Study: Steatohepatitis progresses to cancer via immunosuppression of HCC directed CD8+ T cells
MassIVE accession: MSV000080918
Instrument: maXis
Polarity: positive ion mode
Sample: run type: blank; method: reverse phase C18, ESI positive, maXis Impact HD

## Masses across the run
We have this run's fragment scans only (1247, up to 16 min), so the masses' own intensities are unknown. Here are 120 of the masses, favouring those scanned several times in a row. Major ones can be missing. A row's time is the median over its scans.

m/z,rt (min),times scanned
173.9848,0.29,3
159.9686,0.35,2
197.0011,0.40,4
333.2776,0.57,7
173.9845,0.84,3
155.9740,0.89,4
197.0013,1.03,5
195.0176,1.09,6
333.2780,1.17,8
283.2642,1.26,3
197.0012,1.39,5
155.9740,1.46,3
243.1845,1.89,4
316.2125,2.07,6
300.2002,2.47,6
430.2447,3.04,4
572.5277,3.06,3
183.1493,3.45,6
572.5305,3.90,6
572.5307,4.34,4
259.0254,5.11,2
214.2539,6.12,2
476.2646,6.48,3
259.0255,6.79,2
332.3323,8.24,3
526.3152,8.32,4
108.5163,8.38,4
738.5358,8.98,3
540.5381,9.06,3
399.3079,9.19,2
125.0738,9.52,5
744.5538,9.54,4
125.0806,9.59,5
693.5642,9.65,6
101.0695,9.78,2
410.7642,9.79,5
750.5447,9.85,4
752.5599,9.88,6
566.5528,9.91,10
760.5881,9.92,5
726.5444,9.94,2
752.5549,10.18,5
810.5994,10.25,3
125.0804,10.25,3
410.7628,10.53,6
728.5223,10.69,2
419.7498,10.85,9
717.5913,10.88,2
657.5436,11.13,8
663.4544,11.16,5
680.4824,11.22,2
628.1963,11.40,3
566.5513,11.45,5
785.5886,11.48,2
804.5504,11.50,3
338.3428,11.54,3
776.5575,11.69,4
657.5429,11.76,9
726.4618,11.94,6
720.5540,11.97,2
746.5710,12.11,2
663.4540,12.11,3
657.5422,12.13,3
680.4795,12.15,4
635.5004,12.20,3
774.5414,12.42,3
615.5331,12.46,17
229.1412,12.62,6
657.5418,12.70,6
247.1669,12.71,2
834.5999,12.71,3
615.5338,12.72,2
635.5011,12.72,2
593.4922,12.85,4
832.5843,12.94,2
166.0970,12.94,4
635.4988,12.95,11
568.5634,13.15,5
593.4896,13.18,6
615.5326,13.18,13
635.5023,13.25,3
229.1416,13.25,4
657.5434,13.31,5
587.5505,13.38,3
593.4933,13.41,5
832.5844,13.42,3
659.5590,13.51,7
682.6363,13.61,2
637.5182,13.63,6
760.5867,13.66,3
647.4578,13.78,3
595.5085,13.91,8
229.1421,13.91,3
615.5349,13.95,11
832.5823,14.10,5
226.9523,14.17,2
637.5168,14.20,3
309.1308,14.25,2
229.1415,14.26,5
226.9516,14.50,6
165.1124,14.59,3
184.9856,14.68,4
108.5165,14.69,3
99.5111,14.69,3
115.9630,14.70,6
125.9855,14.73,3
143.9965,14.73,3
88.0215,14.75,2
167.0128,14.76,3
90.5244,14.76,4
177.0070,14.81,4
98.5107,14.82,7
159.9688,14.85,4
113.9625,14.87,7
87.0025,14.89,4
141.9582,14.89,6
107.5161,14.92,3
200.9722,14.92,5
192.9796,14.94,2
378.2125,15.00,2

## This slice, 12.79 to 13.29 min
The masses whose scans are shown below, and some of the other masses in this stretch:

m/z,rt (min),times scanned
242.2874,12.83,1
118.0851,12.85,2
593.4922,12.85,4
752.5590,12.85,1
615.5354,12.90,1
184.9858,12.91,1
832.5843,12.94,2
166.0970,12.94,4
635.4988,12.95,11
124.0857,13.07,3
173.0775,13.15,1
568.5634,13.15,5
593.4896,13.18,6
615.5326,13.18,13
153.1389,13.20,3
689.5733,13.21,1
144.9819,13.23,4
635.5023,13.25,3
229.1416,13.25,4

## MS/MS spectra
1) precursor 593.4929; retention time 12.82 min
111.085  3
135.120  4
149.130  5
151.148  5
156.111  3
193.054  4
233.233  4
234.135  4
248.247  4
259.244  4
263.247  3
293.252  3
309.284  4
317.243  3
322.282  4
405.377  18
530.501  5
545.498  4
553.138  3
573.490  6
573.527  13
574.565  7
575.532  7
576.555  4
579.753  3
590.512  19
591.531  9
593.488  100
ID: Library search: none. No formula scored well. Mass differences fit HF to 573.490.

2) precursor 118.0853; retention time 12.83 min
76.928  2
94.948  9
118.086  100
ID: Tentative composition C5H12NO2+. A better scan would help confirm this.

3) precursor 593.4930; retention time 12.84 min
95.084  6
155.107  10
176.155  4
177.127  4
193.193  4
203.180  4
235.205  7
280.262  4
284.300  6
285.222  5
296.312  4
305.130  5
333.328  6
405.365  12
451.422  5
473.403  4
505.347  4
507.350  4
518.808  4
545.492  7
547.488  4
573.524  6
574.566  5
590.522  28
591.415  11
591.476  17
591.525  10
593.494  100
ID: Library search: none. No formula scored well. Mass differences fit CH2O2 to 547.488, CH4S to 545.492.

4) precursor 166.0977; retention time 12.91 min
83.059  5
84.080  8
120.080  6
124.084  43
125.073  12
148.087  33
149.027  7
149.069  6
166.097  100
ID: The ion is C8H12N3O+. A better scan would help confirm this.

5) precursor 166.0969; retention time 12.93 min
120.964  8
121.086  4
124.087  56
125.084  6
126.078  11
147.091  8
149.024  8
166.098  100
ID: Likely formula C8H11N3O ([M+H]+, ion C8H12N3O+). A better scan would help confirm this. Estimated probability 0.80.
Fragment ions: 166.098 C8H12N3O+ precursor | 124.087 C6H10N3+
Ranked candidates for C8H11N3O [M+H]+: N-(4,6-dimethylpyrimidin-2-yl)acetamide, CC(=O)Nc1nc(C)cc(C)n1 0.28 | N-(2,4-diaminophenyl)acetamide, CC(=O)Nc1ccc(N)cc1N 0.04 | none of these 0.68

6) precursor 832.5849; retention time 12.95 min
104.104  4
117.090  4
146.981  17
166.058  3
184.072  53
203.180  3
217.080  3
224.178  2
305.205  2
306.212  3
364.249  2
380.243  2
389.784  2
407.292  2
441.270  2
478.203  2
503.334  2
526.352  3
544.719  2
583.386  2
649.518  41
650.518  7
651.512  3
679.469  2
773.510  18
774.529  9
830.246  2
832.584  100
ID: Tentatively the lipid PC 40:7 (C48H82NO8P, [M+H]+). Estimated probability 0.69.
Fragment ions: 832.584 C48H83NO8P+ precursor | 773.510 C45H74O8P+ | 679.469 C39H68O7P+ | 478.203 C24H33NO7P+ | 380.243 C21H34NO5+ | 364.249 C21H34NO4+ | 203.180 C15H23+ | 184.072 C5H15NO4P+ | 117.090 C6H13O2+

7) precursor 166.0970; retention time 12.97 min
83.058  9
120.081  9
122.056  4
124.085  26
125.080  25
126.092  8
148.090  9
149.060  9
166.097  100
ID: Tentative composition C8H12N3O+. A better scan would help confirm this.

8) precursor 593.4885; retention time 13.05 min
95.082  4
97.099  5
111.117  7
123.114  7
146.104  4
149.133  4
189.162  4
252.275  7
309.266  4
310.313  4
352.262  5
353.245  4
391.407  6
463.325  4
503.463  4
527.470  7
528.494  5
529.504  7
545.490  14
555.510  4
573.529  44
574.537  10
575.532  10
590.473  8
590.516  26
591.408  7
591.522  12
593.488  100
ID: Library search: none. No formula scored well. Low-mass fragments fit 111.117 C8H15+, 97.099 C7H13+.

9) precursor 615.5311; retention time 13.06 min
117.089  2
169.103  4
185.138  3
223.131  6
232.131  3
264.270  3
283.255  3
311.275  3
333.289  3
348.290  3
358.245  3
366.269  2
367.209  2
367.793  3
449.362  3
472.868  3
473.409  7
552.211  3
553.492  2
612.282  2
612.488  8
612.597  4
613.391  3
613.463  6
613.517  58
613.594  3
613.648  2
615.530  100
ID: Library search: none. Formula candidates: C35H71N2O6+ 0.48.

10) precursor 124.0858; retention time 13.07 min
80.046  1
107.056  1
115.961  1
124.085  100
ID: The ion is C6H10N3+. A better scan would help confirm this.

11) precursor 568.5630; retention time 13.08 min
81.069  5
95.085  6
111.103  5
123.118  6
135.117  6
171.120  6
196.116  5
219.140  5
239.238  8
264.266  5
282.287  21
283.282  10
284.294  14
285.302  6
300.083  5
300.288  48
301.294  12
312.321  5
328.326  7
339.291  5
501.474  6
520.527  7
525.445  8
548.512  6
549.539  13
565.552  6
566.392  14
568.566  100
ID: Tentative composition C36H74NO3+. A better scan would help confirm this.

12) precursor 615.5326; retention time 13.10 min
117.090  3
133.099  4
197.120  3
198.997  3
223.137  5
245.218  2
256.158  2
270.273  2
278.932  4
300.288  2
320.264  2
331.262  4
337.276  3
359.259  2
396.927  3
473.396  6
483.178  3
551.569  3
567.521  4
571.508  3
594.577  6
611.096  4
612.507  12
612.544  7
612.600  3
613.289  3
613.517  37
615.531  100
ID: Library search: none. No formula scored well.

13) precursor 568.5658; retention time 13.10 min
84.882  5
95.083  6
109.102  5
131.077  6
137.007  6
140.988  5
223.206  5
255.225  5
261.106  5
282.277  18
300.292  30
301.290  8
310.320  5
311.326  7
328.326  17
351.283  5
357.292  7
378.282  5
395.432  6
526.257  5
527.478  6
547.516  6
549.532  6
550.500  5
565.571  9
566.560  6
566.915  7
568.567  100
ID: Tentative composition C36H74NO3+.

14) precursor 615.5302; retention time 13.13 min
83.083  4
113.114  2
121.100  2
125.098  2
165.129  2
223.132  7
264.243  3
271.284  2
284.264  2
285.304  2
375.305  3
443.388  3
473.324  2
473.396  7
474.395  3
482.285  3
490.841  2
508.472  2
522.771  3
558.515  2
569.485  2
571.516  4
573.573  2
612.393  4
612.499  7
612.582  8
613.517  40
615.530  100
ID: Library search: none. Formula candidates: C35H71N2O6+ 0.09. Low-mass fragments fit 165.129 C11H17O+, 125.098 C8H13O+.

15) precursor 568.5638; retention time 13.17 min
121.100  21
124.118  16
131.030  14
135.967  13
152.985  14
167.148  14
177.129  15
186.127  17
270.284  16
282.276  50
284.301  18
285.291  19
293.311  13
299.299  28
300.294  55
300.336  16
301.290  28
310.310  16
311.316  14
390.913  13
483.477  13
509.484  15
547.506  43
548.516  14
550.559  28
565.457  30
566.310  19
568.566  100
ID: Tentative composition C36H74NO3+. A better scan would help confirm this. Much of the strong signal is not assigned to this ion.

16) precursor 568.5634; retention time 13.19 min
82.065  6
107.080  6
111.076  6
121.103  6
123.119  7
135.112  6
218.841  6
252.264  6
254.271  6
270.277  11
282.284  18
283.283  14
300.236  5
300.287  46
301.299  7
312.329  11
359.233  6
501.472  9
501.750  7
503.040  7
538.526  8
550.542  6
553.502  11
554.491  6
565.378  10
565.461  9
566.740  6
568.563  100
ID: Tentative composition C36H74NO3+. A better scan would help confirm this.

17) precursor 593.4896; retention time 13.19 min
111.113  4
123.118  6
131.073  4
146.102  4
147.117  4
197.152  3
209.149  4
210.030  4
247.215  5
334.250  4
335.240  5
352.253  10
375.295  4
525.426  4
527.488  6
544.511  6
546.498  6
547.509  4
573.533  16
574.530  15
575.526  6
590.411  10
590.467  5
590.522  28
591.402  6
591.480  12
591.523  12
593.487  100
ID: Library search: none. No formula scored well. Mass differences fit C5H8 to 525.426. Low-mass fragments fit 123.118 C9H15+.

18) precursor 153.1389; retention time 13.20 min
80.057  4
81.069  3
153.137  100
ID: Tentative composition C9H17N2+. A better scan would help confirm this.

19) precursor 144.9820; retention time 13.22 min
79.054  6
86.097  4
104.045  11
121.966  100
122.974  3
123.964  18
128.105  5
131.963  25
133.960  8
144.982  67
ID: Reads as inorganic or metal-containing ion. Estimated probability 0.80.

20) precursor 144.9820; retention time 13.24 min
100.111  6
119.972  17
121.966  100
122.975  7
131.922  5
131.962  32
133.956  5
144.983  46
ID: Reads as inorganic or metal-containing ion. Estimated probability 0.80.

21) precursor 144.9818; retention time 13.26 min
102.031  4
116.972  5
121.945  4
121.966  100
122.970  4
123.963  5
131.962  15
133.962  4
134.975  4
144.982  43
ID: Reads as inorganic or metal-containing ion. Estimated probability 0.80.

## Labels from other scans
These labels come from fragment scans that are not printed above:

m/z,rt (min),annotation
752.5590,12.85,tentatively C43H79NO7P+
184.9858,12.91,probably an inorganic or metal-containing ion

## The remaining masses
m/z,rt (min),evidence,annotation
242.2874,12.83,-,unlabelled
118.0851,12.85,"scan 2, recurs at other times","tentatively C5H12NO2+ (perhaps background, or a peak's tail)"
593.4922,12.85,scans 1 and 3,unlabelled
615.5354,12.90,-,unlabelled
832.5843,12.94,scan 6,"tentatively PC 40:7, C48H82NO8P [M+H]+"
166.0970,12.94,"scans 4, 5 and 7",probably C8H11N3O [M+H]+
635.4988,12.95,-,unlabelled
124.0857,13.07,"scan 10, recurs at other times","probably C6H10N3+ (perhaps background, or a peak's tail)"
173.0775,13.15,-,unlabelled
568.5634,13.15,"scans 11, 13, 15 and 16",tentatively C36H74NO3+
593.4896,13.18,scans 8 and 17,unlabelled
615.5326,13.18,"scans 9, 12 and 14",unlabelled
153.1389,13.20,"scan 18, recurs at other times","tentatively C9H17N2+ (perhaps background, or a peak's tail)"
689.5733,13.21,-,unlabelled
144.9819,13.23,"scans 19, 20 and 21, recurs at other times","probably an inorganic or metal-containing ion (perhaps background, or a peak's tail)"
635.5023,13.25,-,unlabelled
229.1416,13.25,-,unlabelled